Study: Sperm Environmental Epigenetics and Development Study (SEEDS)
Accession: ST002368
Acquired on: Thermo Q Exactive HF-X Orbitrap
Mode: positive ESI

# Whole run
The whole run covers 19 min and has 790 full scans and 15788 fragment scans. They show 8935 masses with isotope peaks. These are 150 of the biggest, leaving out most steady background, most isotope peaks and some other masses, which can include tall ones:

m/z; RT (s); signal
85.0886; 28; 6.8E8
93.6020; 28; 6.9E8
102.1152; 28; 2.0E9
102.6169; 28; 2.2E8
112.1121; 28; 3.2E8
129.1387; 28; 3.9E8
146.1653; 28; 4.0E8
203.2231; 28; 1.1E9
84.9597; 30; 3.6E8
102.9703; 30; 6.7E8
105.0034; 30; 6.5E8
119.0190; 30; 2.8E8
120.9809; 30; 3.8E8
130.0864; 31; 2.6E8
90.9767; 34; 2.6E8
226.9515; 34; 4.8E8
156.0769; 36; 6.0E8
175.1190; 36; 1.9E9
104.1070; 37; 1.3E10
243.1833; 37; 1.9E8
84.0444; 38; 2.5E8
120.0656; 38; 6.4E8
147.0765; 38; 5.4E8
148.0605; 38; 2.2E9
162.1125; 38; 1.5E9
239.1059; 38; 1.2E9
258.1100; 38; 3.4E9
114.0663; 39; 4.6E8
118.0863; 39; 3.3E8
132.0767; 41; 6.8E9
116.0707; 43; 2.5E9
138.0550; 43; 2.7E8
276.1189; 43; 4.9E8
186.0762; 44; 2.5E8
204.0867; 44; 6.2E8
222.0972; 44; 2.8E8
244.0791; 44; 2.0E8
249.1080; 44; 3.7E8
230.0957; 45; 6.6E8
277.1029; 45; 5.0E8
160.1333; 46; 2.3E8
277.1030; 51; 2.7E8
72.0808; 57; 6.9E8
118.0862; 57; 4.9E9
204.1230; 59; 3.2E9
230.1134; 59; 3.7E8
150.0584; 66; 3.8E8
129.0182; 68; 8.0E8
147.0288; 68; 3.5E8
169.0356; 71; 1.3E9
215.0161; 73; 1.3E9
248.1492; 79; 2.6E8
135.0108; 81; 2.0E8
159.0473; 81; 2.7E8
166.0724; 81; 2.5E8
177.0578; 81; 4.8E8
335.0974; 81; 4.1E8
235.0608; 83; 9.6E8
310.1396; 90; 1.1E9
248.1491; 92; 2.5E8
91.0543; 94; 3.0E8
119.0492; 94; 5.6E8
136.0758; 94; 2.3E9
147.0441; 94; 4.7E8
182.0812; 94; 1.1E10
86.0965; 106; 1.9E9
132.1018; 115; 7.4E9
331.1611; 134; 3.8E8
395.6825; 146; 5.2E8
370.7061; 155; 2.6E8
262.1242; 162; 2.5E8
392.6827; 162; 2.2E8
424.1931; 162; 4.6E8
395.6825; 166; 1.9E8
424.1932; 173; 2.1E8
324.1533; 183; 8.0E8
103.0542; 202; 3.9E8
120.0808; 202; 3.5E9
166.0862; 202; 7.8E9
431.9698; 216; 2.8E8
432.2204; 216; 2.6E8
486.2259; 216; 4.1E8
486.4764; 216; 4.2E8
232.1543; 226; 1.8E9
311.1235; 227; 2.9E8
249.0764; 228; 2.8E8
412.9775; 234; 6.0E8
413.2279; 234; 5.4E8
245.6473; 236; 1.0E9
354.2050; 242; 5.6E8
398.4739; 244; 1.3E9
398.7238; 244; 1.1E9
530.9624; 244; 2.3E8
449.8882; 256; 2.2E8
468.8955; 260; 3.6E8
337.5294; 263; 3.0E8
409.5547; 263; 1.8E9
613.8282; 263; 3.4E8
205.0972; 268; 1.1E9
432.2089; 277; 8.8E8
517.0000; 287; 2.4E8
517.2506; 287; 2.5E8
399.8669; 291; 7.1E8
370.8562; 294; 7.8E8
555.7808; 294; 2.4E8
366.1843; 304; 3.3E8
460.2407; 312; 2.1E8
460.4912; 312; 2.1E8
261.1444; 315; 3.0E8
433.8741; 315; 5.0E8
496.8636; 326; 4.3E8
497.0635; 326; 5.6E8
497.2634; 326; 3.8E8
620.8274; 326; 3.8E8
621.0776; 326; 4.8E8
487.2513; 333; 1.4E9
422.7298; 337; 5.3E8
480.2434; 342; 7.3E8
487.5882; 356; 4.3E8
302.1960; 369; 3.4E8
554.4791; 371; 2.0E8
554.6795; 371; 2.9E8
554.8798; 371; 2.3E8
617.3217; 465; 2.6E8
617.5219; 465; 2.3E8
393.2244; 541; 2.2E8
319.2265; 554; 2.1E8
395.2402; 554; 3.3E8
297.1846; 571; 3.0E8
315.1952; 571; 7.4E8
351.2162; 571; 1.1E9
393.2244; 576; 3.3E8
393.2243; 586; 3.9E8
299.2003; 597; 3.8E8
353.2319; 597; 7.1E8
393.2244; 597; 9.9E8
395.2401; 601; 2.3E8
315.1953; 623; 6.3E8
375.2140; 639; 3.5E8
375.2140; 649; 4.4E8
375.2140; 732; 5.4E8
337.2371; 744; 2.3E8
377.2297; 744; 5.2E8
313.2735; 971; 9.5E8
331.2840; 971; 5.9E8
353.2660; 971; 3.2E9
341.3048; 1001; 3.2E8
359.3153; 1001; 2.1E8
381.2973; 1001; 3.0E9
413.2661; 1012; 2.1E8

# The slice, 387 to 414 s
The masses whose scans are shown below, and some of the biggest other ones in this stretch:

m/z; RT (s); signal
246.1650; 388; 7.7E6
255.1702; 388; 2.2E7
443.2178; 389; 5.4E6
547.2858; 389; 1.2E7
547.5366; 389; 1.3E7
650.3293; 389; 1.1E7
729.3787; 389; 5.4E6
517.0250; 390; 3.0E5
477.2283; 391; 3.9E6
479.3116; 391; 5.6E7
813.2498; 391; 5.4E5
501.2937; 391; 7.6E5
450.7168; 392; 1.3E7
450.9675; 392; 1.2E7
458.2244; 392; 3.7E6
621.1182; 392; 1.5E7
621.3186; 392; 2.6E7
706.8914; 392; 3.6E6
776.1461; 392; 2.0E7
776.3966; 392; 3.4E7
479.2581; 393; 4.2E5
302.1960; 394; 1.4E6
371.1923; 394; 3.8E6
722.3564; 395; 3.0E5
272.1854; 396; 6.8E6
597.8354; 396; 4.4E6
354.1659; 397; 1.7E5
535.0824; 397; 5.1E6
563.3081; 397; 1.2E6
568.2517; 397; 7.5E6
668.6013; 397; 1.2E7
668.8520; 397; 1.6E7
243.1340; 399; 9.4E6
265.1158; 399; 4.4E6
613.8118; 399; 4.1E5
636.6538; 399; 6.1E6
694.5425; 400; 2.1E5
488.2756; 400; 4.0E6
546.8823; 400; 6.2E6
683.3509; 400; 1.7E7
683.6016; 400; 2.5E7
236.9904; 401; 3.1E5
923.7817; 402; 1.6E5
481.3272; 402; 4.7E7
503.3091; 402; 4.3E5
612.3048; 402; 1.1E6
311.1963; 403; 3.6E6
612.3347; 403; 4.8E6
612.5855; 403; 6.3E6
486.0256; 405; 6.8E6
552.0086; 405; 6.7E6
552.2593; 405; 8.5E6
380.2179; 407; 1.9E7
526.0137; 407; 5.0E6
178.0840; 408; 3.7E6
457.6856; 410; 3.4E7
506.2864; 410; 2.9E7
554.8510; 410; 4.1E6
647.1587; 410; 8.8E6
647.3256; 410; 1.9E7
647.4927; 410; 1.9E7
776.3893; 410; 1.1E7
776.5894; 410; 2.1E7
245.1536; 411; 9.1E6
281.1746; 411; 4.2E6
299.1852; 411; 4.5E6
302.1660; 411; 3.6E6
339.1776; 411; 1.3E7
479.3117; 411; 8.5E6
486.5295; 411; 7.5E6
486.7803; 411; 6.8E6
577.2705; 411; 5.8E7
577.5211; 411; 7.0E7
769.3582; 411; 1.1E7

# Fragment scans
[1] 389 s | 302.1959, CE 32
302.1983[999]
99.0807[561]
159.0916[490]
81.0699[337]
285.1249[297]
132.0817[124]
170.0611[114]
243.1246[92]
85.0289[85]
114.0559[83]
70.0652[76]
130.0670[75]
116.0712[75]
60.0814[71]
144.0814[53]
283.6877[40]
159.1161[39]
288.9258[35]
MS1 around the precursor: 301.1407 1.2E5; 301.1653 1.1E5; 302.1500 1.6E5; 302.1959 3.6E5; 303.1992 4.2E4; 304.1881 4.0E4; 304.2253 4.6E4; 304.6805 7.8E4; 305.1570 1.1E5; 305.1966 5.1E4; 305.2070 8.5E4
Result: Small ions: 159.0916 C10H11N2+, 144.0814 C10H10N+, 116.0712 C5H10NO2+, 99.0807 C6H11O+, 85.0289 C4H5O2+, 81.0699 C6H9+, 70.0652 C4H8N+, 60.0814 C3H10N+. Commonly read as 159.0916 (tryptophan immonium), 85.0289 (the acylcarnitine marker), though other structures fit. Formula: undetermined. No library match.

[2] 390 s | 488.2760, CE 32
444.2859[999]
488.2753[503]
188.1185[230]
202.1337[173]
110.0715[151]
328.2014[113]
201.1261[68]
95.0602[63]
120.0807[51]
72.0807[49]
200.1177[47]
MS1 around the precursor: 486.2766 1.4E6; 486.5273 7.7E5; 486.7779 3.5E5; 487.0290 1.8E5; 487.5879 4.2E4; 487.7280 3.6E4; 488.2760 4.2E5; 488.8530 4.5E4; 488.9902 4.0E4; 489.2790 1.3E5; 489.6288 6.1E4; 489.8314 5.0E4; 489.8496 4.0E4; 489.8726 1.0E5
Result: Tentative composition C26H38N3O6+. Another ion of the same compound would help confirm this. Confidence 0.87.
Fragment ions: 72.0807 C4H10N+; 95.0602 C5H7N2+; 110.0715 C5H8N3+; 120.0807 C8H10N+; 188.1185 C11H14N3+; 200.1177 C12H14N3+; 202.1337 C12H16N3+; 328.2014 C19H26N3O2+; 444.2859 C25H38N3O4+; 488.2753 C26H38N3O6+ precursor

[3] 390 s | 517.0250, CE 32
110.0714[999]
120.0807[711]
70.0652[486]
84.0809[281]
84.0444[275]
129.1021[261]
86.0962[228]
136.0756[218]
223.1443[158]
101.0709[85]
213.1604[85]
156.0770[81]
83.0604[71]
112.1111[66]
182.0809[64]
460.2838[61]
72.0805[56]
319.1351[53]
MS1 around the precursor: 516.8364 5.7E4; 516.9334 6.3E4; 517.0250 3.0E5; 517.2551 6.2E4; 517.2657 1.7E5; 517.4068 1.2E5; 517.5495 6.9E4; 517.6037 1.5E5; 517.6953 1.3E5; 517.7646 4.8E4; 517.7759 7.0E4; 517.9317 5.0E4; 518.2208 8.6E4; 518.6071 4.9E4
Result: Small ions: 156.0770 C6H10N3O2+, 136.0756 C8H10NO+, 129.1021 C6H13N2O+, 120.0807 C8H10N+, 110.0714 C5H8N3+, 101.0709 C4H9N2O+, 86.0962 C5H12N+, 84.0809 C5H10N+, 84.0444 C4H6NO+, 83.0604 C4H7N2+, 72.0805 C4H10N+, 70.0652 C4H8N+. Commonly read as 136.0756 (tyrosine immonium), 120.0807 (phenylalanine immonium), 110.0714 (histidine immonium), though other structures fit. Formula: undetermined. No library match. The spectrum may be mixed.

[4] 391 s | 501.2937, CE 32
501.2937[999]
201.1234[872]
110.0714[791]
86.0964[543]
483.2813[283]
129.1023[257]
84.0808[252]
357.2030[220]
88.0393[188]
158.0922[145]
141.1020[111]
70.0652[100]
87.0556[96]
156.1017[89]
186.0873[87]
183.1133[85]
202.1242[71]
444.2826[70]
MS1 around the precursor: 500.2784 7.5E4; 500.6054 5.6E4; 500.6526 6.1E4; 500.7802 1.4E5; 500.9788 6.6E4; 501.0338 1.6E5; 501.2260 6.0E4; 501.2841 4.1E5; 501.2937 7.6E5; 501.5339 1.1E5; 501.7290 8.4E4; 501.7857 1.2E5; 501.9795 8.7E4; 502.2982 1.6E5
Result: Composition C26H42N2NaO6+; not identified further. Another ion of the same compound would help confirm this. Confidence 0.95.
Fragment ions: 70.0652 C4H8N+; 84.0808 C5H10N+; 86.0964 C5H12N+; 87.0556 C3H7N2O+; 88.0393 C3H6NO2+; 129.1023 C6H13N2O+; 141.1020 C7H13N2O+; 156.1017 C8H14NO2+; 183.1133 C9H15N2O2+; 201.1234 C9H17N2O3+; 501.2937 C26H42N2NaO6+ precursor

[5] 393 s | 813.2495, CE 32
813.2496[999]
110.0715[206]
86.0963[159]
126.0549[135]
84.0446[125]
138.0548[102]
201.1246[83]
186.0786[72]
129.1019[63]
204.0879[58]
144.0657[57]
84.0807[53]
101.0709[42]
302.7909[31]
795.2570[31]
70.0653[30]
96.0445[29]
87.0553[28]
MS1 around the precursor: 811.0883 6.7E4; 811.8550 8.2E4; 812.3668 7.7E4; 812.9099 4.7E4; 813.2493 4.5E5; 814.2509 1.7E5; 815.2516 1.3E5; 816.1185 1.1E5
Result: Small ions: 144.0657 C6H10NO3+, 138.0548 C7H8NO2+, 129.1019 C6H13N2O+, 126.0549 C6H8NO2+, 110.0715 C5H8N3+, 101.0709 C4H9N2O+, 96.0445 C5H6NO+, 87.0553 C3H7N2O+, 86.0963 C5H12N+, 84.0807 C5H10N+, 84.0446 C4H6NO+, 70.0653 C4H8N+. Commonly read as 110.0715 (histidine immonium), 86.0963 (leucine or isoleucine immonium), 84.0807 (lysine or pipecolate immonium), though other structures fit. Formula: undetermined. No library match.

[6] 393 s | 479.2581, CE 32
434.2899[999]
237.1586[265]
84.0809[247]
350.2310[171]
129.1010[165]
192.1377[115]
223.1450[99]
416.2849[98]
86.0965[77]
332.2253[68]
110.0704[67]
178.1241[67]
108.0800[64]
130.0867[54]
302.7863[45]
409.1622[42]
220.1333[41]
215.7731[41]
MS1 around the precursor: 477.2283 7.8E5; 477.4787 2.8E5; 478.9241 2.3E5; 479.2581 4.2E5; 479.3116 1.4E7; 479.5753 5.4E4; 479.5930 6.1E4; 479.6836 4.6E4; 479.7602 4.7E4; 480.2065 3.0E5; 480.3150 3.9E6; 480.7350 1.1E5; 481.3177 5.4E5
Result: Small ions: 130.0867 C6H12NO2+, 86.0965 C5H12N+, 84.0809 C5H10N+. Commonly read as 84.0809 (lysine or pipecolate immonium), though other structures fit. Formula: undetermined. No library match. The spectrum may be mixed.

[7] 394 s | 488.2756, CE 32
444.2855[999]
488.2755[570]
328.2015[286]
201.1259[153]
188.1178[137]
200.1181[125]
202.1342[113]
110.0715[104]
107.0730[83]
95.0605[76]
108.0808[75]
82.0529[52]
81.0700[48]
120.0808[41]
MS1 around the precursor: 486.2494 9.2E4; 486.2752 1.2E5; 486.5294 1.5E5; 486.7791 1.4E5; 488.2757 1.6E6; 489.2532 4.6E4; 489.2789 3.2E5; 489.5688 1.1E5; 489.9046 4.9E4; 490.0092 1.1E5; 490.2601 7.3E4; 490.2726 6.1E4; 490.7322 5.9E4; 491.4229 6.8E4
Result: Tentative composition C26H38N3O6+. Another ion of the same compound would help confirm this. Confidence 0.87.
Fragment ions: 81.0700 C6H9+; 95.0605 C5H7N2+; 108.0808 C7H10N+; 110.0715 C5H8N3+; 120.0808 C8H10N+; 188.1178 C11H14N3+; 200.1181 C12H14N3+; 201.1259 C12H15N3+•; 202.1342 C12H16N3+; 328.2015 C19H26N3O2+; 444.2855 C25H38N3O4+; 488.2755 C26H38N3O6+ precursor

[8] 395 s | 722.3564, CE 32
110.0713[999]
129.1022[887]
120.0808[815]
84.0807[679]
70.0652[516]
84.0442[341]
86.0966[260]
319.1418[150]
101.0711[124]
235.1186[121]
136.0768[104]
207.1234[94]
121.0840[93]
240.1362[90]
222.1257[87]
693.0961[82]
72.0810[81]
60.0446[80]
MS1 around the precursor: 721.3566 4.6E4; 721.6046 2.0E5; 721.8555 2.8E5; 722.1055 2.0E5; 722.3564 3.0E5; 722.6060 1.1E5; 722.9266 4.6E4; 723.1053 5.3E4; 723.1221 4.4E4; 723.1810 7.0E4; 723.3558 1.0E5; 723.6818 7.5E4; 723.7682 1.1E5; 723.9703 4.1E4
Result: Small ions: 129.1022 C6H13N2O+, 120.0808 C8H10N+, 110.0713 C5H8N3+, 101.0711 C4H9N2O+, 86.0966 C5H12N+, 84.0807 C5H10N+, 84.0442 C4H6NO+, 72.0810 C4H10N+, 70.0652 C4H8N+, 60.0446 C2H6NO+. Commonly read as 120.0808 (phenylalanine immonium), 110.0713 (histidine immonium), 86.0966 (leucine or isoleucine immonium), though other structures fit. Formula: undetermined. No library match. The spectrum may be mixed.

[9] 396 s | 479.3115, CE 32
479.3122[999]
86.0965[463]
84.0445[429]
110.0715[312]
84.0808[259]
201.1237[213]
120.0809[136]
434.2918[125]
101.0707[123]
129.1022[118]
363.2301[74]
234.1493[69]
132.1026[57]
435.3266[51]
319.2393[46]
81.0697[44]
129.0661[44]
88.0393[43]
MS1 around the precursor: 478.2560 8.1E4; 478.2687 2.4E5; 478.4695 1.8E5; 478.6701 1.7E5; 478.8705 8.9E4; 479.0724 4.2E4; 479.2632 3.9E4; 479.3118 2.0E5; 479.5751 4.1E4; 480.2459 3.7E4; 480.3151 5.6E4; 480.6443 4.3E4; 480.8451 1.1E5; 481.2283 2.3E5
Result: Composition C26H43N2O6+; not identified further. This scan alone may not settle the call. Confidence 0.95. The spectrum may be mixed.
Fragment ions: 81.0697 C6H9+; 84.0445 C4H6NO+; 84.0808 C5H10N+; 86.0965 C5H12N+; 88.0393 C3H6NO2+; 101.0707 C4H9N2O+; 120.0809 C8H10N+; 129.0661 C5H9N2O2+; 129.1022 C6H13N2O+; 132.1026 C6H14NO2+; 201.1237 C9H17N2O3+; 234.1493 C14H20NO2+; 319.2393 C19H31N2O2+; 434.2918 C25H40NO5+; 479.3122 C26H43N2O6+ precursor

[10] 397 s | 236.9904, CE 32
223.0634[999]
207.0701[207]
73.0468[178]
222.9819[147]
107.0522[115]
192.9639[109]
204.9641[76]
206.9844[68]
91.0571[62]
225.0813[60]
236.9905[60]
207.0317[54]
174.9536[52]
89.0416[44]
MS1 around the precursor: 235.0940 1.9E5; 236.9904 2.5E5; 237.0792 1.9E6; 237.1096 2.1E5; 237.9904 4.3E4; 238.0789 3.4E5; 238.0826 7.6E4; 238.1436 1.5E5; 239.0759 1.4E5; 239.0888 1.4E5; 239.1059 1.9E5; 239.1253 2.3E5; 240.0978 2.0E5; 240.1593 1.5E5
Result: Likely siloxane background ion. Confidence 0.95. The spectrum may be mixed.

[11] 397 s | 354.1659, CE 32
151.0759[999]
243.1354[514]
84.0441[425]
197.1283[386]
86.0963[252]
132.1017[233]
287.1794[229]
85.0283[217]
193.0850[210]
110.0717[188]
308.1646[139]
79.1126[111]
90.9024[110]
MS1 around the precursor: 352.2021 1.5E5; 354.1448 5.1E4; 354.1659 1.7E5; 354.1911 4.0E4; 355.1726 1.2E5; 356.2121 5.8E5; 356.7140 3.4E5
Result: Small ions: 151.0759 C9H11O2+, 132.1017 C6H14NO2+, 110.0717 C5H8N3+, 86.0963 C5H12N+, 85.0283 C4H5O2+, 84.0441 C4H6NO+. Commonly read as 110.0717 (histidine immonium), 86.0963 (leucine or isoleucine immonium), 84.0441 (glutamate or glutamine fragment), though other structures fit. Formula: undetermined. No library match.

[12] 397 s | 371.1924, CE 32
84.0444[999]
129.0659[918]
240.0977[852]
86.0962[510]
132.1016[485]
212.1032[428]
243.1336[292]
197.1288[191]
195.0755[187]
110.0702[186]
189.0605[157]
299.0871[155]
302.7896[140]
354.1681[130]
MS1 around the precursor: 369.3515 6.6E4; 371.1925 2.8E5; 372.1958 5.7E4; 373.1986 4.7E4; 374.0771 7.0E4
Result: Likely formula C16H26N4O6 ([M+H]+, ion C16H27N4O6+). Confidence 0.81.
Candidates for C16H26N4O6 [M+H]+, with the chance of each: CC(C)CC(NC(=O)C(CCC(N)=O)NC(=O)C1CCC(=O)N1)C(=O)O (in silico) 9%; CCC(C)C(NC(=O)C(CCC(N)=O)NC(=O)C1CCC(=O)N1)C(=O)O (in silico) 3%; none of these 88%
Fragment ions: 84.0444 C4H6NO+; 86.0962 C5H12N+; 129.0659 C5H9N2O2+; 132.1016 C6H14NO2+; 197.1288 C10H17N2O2+; 212.1032 C9H14N3O3+; 240.0977 C10H14N3O4+; 243.1336 C11H19N2O4+

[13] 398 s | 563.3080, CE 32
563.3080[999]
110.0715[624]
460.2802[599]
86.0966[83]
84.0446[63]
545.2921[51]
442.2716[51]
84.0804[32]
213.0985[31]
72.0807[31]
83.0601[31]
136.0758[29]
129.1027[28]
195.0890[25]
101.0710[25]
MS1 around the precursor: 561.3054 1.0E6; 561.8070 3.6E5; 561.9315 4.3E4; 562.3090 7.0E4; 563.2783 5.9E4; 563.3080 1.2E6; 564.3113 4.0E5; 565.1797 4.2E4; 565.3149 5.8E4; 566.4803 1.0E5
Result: Small ions: 110.0715 C5H8N3+, 86.0966 C5H12N+, 84.0804 C5H10N+, 84.0446 C4H6NO+, 72.0807 C4H10N+. Commonly read as 110.0715 (histidine immonium), though other structures fit. Formula candidates: C28H43N4O8+, score 0.20. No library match.

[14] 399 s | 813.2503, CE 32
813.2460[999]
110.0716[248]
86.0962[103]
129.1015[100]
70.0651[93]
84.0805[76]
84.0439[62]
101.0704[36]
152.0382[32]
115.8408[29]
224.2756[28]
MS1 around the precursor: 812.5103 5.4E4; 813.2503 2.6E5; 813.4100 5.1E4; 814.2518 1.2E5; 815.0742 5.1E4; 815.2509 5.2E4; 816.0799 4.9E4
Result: Small ions: 110.0716 C5H8N3+, 101.0704 C4H9N2O+, 86.0962 C5H12N+, 84.0805 C5H10N+, 84.0439 C4H6NO+, 70.0651 C4H8N+. Commonly read as 110.0716 (histidine immonium), 86.0962 (leucine or isoleucine immonium), 84.0805 (lysine or pipecolate immonium), though other structures fit. Formula: undetermined. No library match.

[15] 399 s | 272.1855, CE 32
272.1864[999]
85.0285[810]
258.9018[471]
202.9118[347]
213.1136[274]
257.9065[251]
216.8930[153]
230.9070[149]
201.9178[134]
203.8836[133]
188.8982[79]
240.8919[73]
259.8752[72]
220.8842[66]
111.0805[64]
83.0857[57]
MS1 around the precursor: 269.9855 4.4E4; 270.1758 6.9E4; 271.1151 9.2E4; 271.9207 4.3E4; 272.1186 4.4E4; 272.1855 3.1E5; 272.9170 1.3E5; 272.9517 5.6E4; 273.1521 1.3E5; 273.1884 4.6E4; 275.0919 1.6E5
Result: Composition C14H26NO4+; not identified further. This scan alone may not settle the call.

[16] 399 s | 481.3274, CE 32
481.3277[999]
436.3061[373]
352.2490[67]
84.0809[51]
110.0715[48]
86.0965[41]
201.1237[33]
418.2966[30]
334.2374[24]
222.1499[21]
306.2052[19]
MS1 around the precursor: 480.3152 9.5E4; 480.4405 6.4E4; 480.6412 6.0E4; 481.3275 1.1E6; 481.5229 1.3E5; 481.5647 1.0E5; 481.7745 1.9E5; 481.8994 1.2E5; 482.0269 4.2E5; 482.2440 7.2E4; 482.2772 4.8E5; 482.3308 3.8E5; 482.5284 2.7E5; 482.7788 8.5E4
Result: Tentative composition C26H45N2O6+. Confidence 0.83. The spectrum may be mixed.
Fragment ions: 84.0809 C5H10N+; 86.0965 C5H12N+; 201.1237 C9H17N2O3+; 222.1499 C13H20NO2+; 334.2374 C20H32NO3+; 352.2490 C20H34NO4+; 418.2966 C25H40NO4+; 436.3061 C25H42NO5+; 481.3277 C26H45N2O6+ precursor

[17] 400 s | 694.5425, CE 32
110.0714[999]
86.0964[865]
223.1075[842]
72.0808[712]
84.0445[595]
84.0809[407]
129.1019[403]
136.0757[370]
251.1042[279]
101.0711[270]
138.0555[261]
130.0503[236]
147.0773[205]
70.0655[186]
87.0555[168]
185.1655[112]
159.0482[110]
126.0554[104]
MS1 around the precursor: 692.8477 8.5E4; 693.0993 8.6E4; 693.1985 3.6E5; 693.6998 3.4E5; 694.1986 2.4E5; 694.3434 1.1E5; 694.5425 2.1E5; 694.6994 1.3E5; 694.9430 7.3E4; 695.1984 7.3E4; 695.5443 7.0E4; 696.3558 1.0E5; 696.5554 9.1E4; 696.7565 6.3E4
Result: Small ions: 138.0555 C7H8NO2+, 136.0757 C8H10NO+, 130.0503 C5H8NO3+, 126.0554 C6H8NO2+, 110.0714 C5H8N3+, 101.0711 C4H9N2O+, 87.0555 C3H7N2O+, 86.0964 C5H12N+, 84.0809 C5H10N+, 84.0445 C4H6NO+, 72.0808 C4H10N+, 70.0655 C4H8N+. Commonly read as 136.0757 (tyrosine immonium), 110.0714 (histidine immonium), 86.0964 (leucine or isoleucine immonium), though other structures fit. Formula: undetermined. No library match. The spectrum may be mixed.

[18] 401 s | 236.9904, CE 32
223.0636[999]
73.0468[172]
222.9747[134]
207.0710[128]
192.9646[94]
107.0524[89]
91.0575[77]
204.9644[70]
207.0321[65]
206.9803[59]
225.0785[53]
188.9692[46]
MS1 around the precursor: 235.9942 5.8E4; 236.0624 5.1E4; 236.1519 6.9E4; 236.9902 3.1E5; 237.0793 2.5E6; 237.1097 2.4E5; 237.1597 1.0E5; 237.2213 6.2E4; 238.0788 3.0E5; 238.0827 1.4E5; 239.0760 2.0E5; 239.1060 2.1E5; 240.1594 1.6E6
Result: Likely siloxane background ion. Confidence 0.95. The spectrum may be mixed.

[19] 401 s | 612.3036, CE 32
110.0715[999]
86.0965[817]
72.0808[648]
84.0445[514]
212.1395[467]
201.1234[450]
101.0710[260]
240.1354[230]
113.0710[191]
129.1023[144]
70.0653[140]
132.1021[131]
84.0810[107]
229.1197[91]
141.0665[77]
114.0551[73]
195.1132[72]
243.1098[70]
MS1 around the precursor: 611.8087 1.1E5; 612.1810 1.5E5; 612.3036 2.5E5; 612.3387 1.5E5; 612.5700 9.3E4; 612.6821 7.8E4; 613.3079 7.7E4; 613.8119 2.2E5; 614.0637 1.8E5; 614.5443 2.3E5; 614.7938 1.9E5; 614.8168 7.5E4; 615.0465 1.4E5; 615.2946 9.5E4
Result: Small ions: 141.0665 C6H9N2O2+, 132.1021 C6H14NO2+, 129.1023 C6H13N2O+, 114.0551 C5H8NO2+, 113.0710 C5H9N2O+, 110.0715 C5H8N3+, 101.0710 C4H9N2O+, 86.0965 C5H12N+, 84.0810 C5H10N+, 84.0445 C4H6NO+, 72.0808 C4H10N+, 70.0653 C4H8N+. Commonly read as 110.0715 (histidine immonium), 86.0965 (leucine or isoleucine immonium), 84.0445 (glutamate or glutamine fragment), though other structures fit. Formula: undetermined. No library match. The spectrum may be mixed.

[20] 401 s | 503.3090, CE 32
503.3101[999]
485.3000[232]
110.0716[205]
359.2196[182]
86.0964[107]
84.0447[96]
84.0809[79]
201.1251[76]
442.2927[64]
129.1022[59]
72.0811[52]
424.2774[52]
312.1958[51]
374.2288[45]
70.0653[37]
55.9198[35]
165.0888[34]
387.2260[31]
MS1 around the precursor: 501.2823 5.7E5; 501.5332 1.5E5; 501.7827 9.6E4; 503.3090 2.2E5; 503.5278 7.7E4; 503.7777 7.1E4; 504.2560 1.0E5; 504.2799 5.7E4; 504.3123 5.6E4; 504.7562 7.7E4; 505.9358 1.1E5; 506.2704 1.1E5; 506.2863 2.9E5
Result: Tentative composition C26H44N2NaO6+. Another ion of the same compound would help confirm this. Confidence 0.82.
Fragment ions: 70.0653 C4H8N+; 72.0811 C4H10N+; 84.0447 C4H6NO+; 84.0809 C5H10N+; 86.0964 C5H12N+; 129.1022 C6H13N2O+; 165.0888 C8H14NaO2+; 201.1251 C12H18NaO+; 359.2196 C20H32NaO4+; 387.2260 C20H32N2NaO4+; 442.2927 C25H41NNaO4+; 485.3000 C26H42N2NaO5+; 503.3101 C26H44N2NaO6+ precursor

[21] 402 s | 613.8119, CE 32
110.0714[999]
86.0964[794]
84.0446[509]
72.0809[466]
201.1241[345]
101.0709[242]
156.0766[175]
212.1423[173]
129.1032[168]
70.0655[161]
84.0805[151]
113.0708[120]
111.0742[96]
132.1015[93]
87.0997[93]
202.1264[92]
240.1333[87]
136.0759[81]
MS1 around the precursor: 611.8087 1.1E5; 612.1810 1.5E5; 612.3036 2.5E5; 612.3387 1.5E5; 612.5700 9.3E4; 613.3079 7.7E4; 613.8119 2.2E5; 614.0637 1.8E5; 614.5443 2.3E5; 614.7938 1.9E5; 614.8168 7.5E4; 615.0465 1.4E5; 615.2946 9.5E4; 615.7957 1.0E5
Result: Small ions: 156.0766 C6H10N3O2+, 136.0759 C8H10NO+, 113.0708 C5H9N2O+, 110.0714 C5H8N3+, 101.0709 C4H9N2O+, 86.0964 C5H12N+, 84.0805 C5H10N+, 84.0446 C4H6NO+, 72.0809 C4H10N+, 70.0655 C4H8N+. Commonly read as 110.0714 (histidine immonium), 86.0964 (leucine or isoleucine immonium), 84.0805 (lysine or pipecolate immonium), though other structures fit. Formula: undetermined. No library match. The spectrum may be mixed.

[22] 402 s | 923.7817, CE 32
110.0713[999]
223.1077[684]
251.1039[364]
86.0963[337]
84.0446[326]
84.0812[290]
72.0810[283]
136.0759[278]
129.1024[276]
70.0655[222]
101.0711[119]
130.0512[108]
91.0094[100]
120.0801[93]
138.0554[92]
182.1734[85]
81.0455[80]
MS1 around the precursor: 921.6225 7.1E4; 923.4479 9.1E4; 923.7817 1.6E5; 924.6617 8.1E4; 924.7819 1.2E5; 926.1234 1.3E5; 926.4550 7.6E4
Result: Small ions: 138.0554 C7H8NO2+, 136.0759 C8H10NO+, 129.1024 C6H13N2O+, 110.0713 C5H8N3+, 101.0711 C4H9N2O+, 86.0963 C5H12N+, 84.0812 C5H10N+, 84.0446 C4H6NO+, 72.0810 C4H10N+, 70.0655 C4H8N+. Commonly read as 136.0759 (tyrosine immonium), 110.0713 (histidine immonium), 86.0963 (leucine or isoleucine immonium), though other structures fit. Formula: undetermined. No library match.

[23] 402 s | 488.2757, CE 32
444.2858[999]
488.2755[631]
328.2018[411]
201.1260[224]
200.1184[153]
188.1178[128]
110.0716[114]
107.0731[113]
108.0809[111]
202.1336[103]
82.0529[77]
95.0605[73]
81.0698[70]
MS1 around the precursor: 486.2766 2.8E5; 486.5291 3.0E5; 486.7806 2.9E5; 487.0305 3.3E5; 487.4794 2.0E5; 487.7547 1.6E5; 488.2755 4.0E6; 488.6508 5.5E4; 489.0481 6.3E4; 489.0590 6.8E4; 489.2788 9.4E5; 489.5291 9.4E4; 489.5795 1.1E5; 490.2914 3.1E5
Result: Composition C26H38N3O6+; not identified further. Another ion of the same compound would help confirm this. Confidence 0.96.
Fragment ions: 81.0698 C6H9+; 95.0605 C5H7N2+; 107.0731 C7H9N+•; 108.0809 C7H10N+; 110.0716 C5H8N3+; 188.1178 C11H14N3+; 200.1184 C12H14N3+; 201.1260 C12H15N3+•; 202.1336 C12H16N3+; 328.2018 C19H26N3O2+; 444.2858 C25H38N3O4+; 488.2755 C26H38N3O6+ precursor

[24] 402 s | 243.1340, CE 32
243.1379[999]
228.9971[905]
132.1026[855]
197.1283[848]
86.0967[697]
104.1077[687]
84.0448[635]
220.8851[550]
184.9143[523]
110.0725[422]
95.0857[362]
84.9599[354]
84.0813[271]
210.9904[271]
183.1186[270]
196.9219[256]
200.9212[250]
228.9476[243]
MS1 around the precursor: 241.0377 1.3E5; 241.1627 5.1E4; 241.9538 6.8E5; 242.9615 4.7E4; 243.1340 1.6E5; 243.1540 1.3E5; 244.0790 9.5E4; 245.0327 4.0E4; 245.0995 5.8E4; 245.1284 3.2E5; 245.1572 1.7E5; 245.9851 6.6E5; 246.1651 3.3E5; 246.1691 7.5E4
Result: Losses from the precursor: CH2O2 to 197.1283. Small ions: 95.0857 C7H11+, 86.0967 C5H12N+, 84.0813 C5H10N+, 84.0448 C4H6NO+. Commonly read as 86.0967 (leucine or isoleucine immonium), 84.0813 (lysine or pipecolate immonium), 84.0448 (glutamate or glutamine fragment), though other structures fit. Formula: undetermined. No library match. The spectrum may be mixed.

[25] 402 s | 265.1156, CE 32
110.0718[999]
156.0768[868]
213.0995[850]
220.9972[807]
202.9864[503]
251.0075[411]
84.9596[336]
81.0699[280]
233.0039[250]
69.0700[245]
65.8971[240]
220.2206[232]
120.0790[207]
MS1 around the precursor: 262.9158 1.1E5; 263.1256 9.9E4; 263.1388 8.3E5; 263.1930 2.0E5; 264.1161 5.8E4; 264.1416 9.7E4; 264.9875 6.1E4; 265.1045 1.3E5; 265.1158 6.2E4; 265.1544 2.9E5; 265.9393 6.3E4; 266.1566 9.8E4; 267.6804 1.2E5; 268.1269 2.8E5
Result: Composition C11H18N2NaO4+; not identified further. Another ion of the same compound would help confirm this. The spectrum may be mixed.

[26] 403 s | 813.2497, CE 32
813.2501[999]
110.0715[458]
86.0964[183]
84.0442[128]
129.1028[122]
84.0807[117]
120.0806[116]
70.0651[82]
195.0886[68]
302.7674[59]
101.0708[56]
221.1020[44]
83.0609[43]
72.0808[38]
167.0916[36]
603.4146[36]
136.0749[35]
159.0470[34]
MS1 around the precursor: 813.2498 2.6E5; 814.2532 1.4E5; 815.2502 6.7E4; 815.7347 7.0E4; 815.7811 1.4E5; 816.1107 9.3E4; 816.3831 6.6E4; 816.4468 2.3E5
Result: Small ions: 167.0916 C6H15O5+, 129.1028 C6H13N2O+, 120.0806 C8H10N+, 110.0715 C5H8N3+, 101.0708 C4H9N2O+, 86.0964 C5H12N+, 84.0807 C5H10N+, 84.0442 C4H6NO+, 83.0609 C4H7N2+, 72.0808 C4H10N+, 70.0651 C4H8N+. Commonly read as 120.0806 (phenylalanine immonium), 110.0715 (histidine immonium), 86.0964 (leucine or isoleucine immonium), though other structures fit. Formula: undetermined. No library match.

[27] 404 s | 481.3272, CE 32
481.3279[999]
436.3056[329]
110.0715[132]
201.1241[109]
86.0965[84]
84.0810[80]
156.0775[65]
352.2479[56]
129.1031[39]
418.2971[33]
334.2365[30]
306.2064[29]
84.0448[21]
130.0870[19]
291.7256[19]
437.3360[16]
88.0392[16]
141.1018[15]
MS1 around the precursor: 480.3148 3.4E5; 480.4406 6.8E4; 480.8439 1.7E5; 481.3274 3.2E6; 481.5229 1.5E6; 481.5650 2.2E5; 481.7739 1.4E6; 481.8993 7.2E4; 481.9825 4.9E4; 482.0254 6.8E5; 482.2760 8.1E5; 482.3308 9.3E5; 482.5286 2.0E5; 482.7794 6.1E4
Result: Tentative composition C26H45N2O6+. This scan alone may not settle the call. Confidence 0.82. The spectrum may be mixed.
Fragment ions: 84.0448 C4H6NO+; 84.0810 C5H10N+; 86.0965 C5H12N+; 88.0392 C3H6NO2+; 129.1031 C6H13N2O+; 130.0870 C6H12NO2+; 141.1018 C7H13N2O+; 201.1241 C9H17N2O3+; 306.2064 C18H28NO3+; 352.2479 C20H34NO4+; 436.3056 C25H42NO5+; 481.3279 C26H45N2O6+ precursor

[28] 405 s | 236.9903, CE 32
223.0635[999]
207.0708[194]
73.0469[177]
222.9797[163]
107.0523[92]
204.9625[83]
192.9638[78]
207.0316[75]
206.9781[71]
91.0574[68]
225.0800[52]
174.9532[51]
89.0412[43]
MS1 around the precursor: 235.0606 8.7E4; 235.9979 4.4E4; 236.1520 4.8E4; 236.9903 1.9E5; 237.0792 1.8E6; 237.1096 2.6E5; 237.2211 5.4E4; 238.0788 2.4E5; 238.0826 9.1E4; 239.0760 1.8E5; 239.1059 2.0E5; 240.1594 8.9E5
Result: Likely siloxane background ion. Confidence 0.95. The spectrum may be mixed.

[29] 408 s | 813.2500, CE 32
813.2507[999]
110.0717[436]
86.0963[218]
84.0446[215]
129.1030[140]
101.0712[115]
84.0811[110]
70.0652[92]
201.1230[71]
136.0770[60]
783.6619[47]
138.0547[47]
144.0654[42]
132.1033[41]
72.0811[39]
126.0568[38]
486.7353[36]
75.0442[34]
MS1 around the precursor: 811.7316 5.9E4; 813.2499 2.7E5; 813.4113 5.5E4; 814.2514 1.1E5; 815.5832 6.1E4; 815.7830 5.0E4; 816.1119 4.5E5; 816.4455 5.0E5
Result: Small ions: 144.0654 C6H10NO3+, 138.0547 C7H8NO2+, 110.0717 C5H8N3+, 101.0712 C4H9N2O+, 86.0963 C5H12N+, 84.0811 C5H10N+, 84.0446 C4H6NO+, 75.0442 C3H7O2+, 72.0811 C4H10N+, 70.0652 C4H8N+. Commonly read as 110.0717 (histidine immonium), 86.0963 (leucine or isoleucine immonium), 84.0811 (lysine or pipecolate immonium), though other structures fit. Formula: undetermined. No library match.

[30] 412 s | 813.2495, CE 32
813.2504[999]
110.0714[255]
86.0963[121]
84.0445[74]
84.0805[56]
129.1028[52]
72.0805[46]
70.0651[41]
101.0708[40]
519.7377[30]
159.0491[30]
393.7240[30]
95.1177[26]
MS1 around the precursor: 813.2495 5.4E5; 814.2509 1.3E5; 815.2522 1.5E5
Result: Small ions: 129.1028 C6H13N2O+, 110.0714 C5H8N3+, 101.0708 C4H9N2O+, 86.0963 C5H12N+, 84.0805 C5H10N+, 84.0445 C4H6NO+, 72.0805 C4H10N+, 70.0651 C4H8N+. Commonly read as 110.0714 (histidine immonium), 86.0963 (leucine or isoleucine immonium), 84.0805 (lysine or pipecolate immonium), though other structures fit. Formula: undetermined. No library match.

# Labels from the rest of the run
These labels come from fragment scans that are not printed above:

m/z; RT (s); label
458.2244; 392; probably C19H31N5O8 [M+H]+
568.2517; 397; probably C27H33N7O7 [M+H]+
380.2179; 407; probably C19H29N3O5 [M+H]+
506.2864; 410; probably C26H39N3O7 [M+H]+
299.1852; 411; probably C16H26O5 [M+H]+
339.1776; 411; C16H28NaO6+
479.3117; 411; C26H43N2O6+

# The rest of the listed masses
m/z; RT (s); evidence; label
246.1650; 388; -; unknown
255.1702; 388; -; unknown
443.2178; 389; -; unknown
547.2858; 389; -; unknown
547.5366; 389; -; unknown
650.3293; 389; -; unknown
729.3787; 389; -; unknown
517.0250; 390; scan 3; unknown
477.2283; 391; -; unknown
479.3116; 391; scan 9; probably C26H43N2O6+ (the spectrum may be mixed)
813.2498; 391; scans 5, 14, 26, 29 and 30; unknown
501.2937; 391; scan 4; probably C26H42N2NaO6+
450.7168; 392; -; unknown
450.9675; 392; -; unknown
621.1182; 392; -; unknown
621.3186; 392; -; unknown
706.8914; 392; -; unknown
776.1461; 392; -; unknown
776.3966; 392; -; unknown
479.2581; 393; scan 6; unknown
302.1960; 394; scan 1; unknown
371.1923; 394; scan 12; probably C16H26N4O6 [M+H]+
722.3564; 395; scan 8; unknown
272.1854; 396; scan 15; probably C14H26NO4+
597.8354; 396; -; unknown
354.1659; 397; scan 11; unknown
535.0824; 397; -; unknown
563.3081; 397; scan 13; unknown
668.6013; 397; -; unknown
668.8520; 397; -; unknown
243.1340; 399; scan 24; unknown
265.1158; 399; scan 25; probably C11H18N2NaO4+ (the spectrum may be mixed)
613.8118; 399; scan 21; unknown
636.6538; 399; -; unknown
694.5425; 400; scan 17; unknown
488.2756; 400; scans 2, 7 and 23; tentatively C26H38N3O6+
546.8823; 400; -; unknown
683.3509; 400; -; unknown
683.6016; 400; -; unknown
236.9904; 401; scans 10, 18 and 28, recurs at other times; probably a siloxane background ion (perhaps background, or a peak's tail)
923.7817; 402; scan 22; unknown
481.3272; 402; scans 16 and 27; tentatively C26H45N2O6+ (the spectrum may be mixed)
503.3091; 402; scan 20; tentatively C26H44N2NaO6+
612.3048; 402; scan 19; unknown
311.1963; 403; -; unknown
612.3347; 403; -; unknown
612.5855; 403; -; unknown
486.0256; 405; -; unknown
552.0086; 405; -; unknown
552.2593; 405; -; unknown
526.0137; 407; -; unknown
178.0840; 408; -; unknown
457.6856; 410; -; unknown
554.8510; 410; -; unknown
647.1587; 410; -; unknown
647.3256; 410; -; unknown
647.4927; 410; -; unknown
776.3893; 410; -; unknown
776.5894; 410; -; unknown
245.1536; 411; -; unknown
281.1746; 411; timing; probably [M+H-H2O]+ of the molecule that gives 299.1852 (C16H26O5)
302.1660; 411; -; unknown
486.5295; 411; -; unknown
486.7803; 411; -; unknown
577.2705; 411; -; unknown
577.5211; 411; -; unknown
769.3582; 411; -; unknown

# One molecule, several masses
- At 411 s, 2 masses probably come from one molecule, C16H26O5: 299.1852 [M+H]+ and 281.1746 [M+H-H2O]+.